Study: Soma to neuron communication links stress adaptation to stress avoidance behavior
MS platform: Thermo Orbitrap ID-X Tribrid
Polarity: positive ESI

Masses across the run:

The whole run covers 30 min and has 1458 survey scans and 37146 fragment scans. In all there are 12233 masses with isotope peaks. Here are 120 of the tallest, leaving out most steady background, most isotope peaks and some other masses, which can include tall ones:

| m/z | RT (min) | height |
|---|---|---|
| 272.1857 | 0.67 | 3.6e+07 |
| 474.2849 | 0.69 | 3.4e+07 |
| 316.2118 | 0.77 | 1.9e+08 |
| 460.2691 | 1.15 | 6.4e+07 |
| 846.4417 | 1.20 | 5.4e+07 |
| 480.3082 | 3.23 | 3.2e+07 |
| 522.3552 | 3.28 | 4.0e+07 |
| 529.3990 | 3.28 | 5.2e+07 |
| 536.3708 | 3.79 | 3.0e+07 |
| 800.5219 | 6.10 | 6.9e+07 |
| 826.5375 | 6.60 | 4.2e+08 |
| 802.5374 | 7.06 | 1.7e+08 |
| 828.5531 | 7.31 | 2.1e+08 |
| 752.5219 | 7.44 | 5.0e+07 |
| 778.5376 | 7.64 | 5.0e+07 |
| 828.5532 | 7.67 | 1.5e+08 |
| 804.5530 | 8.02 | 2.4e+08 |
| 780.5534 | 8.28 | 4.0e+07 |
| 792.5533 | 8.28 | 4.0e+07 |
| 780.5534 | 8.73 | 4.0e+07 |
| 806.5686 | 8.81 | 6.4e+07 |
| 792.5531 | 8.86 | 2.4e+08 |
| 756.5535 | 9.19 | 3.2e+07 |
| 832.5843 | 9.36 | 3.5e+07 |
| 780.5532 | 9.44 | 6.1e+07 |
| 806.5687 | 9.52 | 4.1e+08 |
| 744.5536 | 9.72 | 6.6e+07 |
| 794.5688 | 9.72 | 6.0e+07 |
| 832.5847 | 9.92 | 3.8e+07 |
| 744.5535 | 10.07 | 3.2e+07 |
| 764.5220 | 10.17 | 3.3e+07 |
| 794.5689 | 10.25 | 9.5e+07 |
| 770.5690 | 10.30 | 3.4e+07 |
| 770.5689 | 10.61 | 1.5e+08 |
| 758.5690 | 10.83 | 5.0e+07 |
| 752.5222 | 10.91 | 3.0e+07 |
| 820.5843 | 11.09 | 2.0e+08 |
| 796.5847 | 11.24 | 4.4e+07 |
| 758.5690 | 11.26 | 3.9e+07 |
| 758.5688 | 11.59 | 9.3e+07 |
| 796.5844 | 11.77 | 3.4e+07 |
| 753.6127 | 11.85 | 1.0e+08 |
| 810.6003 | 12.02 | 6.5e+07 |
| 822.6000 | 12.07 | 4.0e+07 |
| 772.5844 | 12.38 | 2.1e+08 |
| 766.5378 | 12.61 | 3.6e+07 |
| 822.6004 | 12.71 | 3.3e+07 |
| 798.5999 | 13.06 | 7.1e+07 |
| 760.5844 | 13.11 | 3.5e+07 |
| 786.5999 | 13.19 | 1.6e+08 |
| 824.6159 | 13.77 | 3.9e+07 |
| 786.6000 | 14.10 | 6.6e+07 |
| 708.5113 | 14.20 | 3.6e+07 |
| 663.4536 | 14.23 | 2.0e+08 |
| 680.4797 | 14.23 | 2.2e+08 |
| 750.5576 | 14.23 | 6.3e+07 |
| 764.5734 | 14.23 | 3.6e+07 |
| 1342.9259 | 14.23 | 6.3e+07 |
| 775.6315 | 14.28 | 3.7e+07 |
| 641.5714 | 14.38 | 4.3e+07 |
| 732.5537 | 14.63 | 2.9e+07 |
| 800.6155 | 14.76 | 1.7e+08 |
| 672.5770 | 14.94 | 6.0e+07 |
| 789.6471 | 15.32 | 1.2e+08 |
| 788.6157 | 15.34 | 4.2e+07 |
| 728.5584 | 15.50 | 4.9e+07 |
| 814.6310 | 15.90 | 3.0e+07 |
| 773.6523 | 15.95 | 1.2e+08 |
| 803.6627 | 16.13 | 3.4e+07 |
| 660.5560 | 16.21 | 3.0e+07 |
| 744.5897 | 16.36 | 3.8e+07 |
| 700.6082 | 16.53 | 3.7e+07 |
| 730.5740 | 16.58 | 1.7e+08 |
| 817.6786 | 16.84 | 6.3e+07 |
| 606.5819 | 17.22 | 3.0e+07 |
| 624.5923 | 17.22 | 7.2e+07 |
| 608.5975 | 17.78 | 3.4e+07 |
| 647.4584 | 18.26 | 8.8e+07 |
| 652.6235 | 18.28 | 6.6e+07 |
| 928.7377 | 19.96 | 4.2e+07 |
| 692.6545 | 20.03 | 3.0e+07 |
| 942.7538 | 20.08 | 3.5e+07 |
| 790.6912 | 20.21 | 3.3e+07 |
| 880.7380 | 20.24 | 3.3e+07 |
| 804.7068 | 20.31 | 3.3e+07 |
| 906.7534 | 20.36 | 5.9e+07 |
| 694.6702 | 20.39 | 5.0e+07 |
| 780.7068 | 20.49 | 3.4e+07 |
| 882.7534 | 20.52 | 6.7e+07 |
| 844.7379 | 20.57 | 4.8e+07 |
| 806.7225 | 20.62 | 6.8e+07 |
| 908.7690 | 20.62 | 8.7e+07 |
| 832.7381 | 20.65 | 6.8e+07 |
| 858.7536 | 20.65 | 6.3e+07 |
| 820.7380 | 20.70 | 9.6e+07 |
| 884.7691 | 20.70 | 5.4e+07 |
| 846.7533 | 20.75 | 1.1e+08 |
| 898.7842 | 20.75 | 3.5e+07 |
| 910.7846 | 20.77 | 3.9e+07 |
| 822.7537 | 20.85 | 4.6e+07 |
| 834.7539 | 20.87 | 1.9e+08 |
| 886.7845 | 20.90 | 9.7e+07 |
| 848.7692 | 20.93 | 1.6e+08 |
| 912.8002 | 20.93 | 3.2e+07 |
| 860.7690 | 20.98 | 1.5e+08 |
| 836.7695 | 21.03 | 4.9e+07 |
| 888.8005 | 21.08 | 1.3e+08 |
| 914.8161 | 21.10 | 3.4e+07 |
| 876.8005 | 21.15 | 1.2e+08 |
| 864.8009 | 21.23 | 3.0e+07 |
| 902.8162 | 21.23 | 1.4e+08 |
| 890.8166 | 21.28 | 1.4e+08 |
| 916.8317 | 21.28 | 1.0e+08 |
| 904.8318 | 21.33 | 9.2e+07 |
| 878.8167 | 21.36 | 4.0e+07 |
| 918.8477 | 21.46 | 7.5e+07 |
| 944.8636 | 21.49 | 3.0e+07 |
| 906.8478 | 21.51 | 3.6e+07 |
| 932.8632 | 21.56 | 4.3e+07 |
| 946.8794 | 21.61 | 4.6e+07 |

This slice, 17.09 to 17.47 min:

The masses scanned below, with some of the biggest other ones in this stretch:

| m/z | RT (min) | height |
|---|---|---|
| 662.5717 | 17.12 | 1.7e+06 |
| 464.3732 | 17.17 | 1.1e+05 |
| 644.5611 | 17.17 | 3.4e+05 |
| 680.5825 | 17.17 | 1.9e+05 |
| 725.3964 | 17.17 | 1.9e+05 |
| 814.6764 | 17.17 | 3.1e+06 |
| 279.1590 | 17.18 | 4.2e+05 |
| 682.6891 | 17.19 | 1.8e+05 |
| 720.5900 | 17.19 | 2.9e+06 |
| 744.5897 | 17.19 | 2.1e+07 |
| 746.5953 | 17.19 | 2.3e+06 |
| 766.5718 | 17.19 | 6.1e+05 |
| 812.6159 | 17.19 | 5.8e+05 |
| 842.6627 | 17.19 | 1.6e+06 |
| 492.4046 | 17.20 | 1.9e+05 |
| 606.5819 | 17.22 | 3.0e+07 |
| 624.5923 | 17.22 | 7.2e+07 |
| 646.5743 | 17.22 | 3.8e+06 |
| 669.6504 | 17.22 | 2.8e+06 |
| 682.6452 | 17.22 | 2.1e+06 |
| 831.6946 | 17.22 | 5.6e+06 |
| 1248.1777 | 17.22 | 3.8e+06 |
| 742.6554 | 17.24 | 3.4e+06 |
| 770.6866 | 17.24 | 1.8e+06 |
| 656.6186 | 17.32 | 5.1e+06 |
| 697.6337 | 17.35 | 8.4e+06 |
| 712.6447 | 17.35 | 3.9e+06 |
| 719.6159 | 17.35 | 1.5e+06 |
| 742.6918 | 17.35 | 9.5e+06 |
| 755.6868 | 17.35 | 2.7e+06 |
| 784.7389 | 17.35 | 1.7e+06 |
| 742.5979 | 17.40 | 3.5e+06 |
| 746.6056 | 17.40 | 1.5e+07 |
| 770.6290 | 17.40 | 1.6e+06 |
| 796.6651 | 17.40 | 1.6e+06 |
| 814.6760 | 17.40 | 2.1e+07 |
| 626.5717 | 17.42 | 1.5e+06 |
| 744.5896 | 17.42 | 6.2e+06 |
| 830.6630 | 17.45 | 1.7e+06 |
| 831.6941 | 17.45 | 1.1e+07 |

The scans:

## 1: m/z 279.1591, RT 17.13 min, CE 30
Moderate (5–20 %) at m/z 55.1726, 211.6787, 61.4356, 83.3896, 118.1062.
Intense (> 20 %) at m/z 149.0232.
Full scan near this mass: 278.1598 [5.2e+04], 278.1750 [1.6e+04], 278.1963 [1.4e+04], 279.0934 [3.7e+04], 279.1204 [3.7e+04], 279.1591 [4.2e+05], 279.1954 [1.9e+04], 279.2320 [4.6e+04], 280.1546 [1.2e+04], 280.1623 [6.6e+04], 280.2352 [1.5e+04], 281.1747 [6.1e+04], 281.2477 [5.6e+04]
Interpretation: [M+H]+ of C16H22O4; a weak lead is Dibutyl phthalate, CCCCOC(=O)c1ccccc1C(=O)OCCCC or something close to it. Class: Benzene and substituted derivatives. This scan alone may not settle the call.
Ranked candidates for C16H22O4 [M+H]+: Dibutyl phthalate, CCCCOC(=O)c1ccccc1C(=O)OCCCC: 0.29 | Diisobutyl phthalate, CC(C)COC(=O)c1ccccc1C(=O)OCC(C)C: 0.08 | Octyl hydrogen phthalate, CCCCCCCCOC(=O)c1ccccc1C(=O)O: 0.06 | other: 0.57
Fragment ions: 149.0232 = C8H5O3+

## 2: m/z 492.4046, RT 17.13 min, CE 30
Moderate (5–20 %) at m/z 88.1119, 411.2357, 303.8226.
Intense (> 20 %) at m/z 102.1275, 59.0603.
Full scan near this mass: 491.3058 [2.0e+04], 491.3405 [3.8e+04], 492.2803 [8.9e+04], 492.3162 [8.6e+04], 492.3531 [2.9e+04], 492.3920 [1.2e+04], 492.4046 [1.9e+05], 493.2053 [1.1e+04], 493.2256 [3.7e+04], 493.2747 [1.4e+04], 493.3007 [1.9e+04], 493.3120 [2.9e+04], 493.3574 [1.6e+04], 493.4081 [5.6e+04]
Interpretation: Best ion formula, uncertain: C30H54NO4+. The spectrum may be mixed.
Fragment ions: 88.1119 = C5H14N+ | 102.1275 = C6H16N+

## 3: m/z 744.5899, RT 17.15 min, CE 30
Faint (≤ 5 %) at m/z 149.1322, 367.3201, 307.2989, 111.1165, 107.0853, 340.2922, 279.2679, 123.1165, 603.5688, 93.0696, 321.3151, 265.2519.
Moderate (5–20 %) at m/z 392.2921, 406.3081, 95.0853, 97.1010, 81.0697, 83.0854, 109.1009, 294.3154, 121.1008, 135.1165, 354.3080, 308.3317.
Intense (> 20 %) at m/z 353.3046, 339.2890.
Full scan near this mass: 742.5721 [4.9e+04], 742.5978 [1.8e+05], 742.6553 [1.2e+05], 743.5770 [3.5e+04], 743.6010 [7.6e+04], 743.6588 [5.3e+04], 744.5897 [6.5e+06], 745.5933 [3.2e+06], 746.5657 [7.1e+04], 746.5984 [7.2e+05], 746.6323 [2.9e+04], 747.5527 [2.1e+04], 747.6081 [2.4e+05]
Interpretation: Ion formula C42H83NO7P+; adduct and structure open. Class: Glycerophospholipids.
Fragment ions: 81.0697 = C6H9+ | 83.0854 = C6H11+ | 95.0853 = C7H11+ | 97.1010 = C7H13+ | 107.0853 = C8H11+ | 109.1009 = C8H13+ | 111.1165 = C8H15+ | 121.1008 = C9H13+ | 135.1165 = C10H15+ | 149.1322 = C11H17+ | 294.3154 = C20H40N+ | 307.2989 = C21H39O+ | 339.2890 = C21H39O3+ | 353.3046 = C22H41O3+ | 367.3201 = C23H43O3+ | 392.2921 = C20H43NO4P+ | 406.3081 = C21H45NO4P+

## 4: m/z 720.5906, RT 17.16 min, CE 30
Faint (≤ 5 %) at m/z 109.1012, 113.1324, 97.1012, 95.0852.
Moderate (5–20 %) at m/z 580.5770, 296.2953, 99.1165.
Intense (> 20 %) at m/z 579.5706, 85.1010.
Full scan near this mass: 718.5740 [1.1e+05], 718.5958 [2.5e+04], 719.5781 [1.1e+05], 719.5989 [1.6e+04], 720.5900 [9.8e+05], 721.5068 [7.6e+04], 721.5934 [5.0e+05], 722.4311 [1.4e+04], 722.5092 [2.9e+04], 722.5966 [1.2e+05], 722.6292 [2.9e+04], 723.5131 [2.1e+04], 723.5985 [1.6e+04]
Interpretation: Ion formula C40H83NO7P+; adduct and structure open. Class: Glycerophospholipids.
Fragment ions: 85.1010 = C6H13+ | 99.1165 = C7H15+ | 579.5706 = C38H75O3+

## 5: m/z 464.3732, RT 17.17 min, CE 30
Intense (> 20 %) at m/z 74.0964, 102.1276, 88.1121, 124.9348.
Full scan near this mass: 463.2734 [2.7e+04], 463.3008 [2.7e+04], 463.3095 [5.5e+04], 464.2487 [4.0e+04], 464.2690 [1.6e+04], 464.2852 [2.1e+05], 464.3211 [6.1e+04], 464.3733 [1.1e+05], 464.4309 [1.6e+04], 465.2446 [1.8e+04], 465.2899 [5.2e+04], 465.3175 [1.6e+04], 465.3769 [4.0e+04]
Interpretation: Ion formula C28H50NO4+; adduct and structure open.
Fragment ions: 74.0964 = C4H12N+ | 88.1121 = C5H14N+ | 102.1276 = C6H16N+

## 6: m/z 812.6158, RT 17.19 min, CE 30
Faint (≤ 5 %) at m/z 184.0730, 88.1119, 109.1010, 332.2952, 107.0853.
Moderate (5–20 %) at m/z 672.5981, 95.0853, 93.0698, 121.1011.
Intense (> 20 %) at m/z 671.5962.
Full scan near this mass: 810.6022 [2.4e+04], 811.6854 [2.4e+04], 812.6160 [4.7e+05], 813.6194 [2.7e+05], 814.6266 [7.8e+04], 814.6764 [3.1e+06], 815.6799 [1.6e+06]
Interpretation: Fragments are those of a phosphatidylethanolamine. Mass fits PE 41:3, C46H86NO8P, as [M+H]+.
Fragment ions: 88.1119 = C5H14N+ | 93.0698 = C7H9+ | 95.0853 = C7H11+ | 109.1010 = C8H13+ | 121.1011 = C9H13+ | 671.5962 = C44H79O4+

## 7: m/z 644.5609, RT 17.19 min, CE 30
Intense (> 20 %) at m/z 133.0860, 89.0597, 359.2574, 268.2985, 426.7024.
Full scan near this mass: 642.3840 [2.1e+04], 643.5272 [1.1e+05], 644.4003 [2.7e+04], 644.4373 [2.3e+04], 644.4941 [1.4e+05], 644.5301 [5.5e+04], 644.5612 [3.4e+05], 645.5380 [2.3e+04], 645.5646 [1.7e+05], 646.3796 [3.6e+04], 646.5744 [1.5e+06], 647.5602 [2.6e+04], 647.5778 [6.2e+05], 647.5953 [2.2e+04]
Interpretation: Best ion formula, uncertain: C41H74NO4+.
Fragment ions: 268.2985 = C18H38N+ | 359.2574 = C23H35O3+

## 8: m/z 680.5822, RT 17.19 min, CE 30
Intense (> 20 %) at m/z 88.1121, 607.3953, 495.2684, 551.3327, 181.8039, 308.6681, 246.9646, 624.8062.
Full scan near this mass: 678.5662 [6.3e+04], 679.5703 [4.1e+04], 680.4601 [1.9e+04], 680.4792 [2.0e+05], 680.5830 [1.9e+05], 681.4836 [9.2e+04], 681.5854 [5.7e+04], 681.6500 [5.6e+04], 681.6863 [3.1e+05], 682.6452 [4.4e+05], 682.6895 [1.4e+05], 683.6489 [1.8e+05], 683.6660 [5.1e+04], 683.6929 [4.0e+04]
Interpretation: Best ion formula, uncertain: C41H78NO6+. The call may need more than this one scan. Some main peaks are unassigned, so the spectrum may be mixed. The spectrum may be mixed.

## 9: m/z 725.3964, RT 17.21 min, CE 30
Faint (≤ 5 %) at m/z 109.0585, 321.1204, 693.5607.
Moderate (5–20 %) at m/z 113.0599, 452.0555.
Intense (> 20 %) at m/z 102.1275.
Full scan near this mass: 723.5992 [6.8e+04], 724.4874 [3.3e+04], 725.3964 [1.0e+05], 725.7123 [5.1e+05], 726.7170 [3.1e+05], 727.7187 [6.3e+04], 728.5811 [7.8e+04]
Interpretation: Fragments with one fitting formula: 113.0599 C6H9O2+, 102.1275 C6H16N+. The spectrum may be mixed.

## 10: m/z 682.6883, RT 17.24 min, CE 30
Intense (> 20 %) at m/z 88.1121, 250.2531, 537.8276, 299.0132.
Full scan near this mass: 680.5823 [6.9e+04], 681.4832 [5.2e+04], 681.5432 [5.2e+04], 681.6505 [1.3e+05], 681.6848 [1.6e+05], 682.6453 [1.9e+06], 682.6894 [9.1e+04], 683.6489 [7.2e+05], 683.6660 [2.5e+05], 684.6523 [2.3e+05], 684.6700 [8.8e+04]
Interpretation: Tentatively the lipid Cer 43:1;O2 (C43H85NO3, [M+NH4]+). The selected precursor is its M+1 isotope peak. The spectrum may be mixed.

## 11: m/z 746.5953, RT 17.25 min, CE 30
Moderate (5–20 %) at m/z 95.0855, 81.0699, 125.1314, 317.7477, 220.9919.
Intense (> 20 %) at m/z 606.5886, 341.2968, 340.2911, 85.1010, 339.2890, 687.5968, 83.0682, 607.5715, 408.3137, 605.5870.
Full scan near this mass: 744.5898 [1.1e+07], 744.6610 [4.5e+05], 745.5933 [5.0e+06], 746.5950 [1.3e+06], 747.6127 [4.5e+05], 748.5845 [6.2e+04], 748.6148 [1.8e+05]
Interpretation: Fragments with one fitting formula: 95.0855 C7H11+, 85.1010 C6H13+, 81.0699 C6H9+.

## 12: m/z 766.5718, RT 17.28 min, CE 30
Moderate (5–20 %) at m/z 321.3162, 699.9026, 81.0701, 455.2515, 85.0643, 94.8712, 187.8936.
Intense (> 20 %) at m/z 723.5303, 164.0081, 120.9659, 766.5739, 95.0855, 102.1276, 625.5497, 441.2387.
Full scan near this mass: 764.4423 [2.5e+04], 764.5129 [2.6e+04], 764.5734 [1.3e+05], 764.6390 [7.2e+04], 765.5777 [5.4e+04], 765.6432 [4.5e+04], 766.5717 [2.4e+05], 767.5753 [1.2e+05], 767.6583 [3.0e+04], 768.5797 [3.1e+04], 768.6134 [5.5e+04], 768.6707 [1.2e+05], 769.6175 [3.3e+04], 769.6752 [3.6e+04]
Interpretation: C42H82NNaO7P+; most likely C42H82NO7P as [M+Na]+. No structure assigned. Class: Glycerophospholipids.
Fragment ions: 81.0701 = C6H9+ | 85.0643 = C5H9O+ | 95.0855 = C7H11+ | 102.1276 = C6H16N+ | 164.0081 = C2H8NNaO4P+ | 455.2515 = C22H41NaO6P+ | 723.5303 = C40H77NaO7P+ | 766.5739 = C42H82NNaO7P+ (precursor)

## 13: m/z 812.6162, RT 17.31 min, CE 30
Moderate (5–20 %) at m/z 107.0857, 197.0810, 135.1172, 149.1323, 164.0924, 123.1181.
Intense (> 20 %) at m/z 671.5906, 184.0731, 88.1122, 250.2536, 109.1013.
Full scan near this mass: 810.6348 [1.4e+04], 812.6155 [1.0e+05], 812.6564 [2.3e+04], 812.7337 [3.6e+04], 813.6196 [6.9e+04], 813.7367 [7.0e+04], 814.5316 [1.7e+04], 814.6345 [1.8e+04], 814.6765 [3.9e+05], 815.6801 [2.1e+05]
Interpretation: Best ion formula, uncertain: C46H87NO8P+.
Fragment ions: 88.1122 = C5H14N+ | 107.0857 = C8H11+ | 109.1013 = C8H13+ | 135.1172 = C10H15+ | 149.1323 = C11H17+ | 164.0924 = C6H14NO4+ | 184.0731 = C5H15NO4P+ | 197.0810 = C10H13O4+

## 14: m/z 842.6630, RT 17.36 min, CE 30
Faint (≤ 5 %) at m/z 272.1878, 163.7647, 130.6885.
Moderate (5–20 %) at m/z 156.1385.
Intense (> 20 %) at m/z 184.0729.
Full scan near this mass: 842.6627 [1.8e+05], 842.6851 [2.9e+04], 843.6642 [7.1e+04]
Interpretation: C48H93NO8P+; most likely C48H92NO8P as [M+H]+. No structure assigned. Class: Glycerophospholipids.
Fragment ions: 156.1385 = C9H18NO+ | 184.0729 = C5H15NO4P+

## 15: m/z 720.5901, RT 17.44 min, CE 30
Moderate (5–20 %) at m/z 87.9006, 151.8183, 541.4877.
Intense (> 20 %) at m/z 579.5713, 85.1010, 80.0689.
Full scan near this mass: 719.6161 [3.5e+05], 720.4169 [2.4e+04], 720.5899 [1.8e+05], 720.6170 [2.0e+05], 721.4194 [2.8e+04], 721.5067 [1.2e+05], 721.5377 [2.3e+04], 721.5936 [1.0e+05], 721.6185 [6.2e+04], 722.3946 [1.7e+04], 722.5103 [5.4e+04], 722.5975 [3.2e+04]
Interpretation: Ion formula C40H83NO7P+; adduct and structure open. Class: Glycerophospholipids.
Fragment ions: 85.1010 = C6H13+ | 579.5713 = C38H75O3+

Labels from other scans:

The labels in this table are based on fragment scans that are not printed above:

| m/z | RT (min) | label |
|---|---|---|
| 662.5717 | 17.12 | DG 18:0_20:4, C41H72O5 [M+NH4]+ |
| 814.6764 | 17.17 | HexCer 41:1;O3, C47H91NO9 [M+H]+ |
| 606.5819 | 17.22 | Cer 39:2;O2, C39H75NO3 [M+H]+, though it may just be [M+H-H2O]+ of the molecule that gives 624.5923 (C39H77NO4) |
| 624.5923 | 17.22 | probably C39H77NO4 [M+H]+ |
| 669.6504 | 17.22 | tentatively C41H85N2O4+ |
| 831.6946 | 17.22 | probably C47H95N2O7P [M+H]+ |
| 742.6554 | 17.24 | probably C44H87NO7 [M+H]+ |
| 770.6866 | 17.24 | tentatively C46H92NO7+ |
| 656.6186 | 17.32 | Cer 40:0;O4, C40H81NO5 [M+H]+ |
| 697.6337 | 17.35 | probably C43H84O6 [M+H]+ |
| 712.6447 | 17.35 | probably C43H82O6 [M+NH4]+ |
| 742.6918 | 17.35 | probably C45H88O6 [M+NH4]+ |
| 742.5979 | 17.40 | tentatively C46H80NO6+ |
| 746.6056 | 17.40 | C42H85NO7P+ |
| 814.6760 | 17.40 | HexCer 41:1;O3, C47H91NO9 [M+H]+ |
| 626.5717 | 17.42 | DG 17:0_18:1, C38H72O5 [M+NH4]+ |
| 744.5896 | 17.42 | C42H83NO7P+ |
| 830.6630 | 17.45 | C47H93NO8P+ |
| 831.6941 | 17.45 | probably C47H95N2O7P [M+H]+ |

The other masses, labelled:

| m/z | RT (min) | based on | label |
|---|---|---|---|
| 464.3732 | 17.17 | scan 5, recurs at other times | C28H50NO4+ (perhaps background, or a peak's tail) |
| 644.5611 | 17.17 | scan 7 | tentatively C41H74NO4+ |
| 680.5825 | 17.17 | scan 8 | tentatively C41H78NO6+ (the spectrum may be mixed) |
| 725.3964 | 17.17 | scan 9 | unlabelled |
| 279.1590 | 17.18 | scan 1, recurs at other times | tentatively Dibutyl phthalate or an isomer, C16H22O4 [M+H]+, usually a lab contaminant (perhaps background, or a peak's tail) |
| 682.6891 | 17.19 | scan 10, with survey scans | probably an isotope peak of 681.6860 |
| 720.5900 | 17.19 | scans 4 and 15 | C40H83NO7P+ |
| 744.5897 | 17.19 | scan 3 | C42H83NO7P+ |
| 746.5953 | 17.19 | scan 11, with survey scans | probably an isotope peak of 744.5897 |
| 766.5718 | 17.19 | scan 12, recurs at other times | probably C42H82NO7P [M+Na]+ (perhaps background, or a peak's tail) |
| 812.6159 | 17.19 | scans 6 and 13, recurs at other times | PE 41:3, C46H86NO8P [M+H]+ (perhaps background, or a peak's tail) |
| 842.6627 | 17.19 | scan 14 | probably C48H92NO8P [M+H]+ |
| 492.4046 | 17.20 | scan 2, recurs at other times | tentatively C30H54NO4+ (the spectrum may be mixed) (perhaps background, or a peak's tail) |
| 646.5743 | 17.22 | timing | probably [M+Na]+ of the molecule that gives 624.5923 (C39H77NO4) |
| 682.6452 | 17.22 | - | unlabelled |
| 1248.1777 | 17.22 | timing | probably [2M+H]+ of the molecule that gives 624.5923 (C39H77NO4) |
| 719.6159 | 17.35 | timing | probably [M+Na]+ of the molecule that gives 697.6337 (C43H84O6) |
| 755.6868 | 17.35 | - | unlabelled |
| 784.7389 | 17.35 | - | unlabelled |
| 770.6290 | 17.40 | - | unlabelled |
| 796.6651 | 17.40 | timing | probably [M+H-H2O]+ of the molecule that gives 814.6760 (HexCer 41:1;O3) |

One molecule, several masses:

- At 17.22 min, 3 masses probably come from one molecule, C39H77NO4: 624.5923 [M+H]+, 646.5743 [M+Na]+ and 1248.1777 [2M+H]+.
- At 17.35 min, 2 masses probably come from one molecule, C43H84O6: 697.6337 [M+H]+ and 719.6159 [M+Na]+.
- At 17.40 min, 2 masses probably come from one molecule, HexCer 41:1;O3 (C47H91NO9): 814.6760 [M+H]+ and 796.6651 [M+H-H2O]+.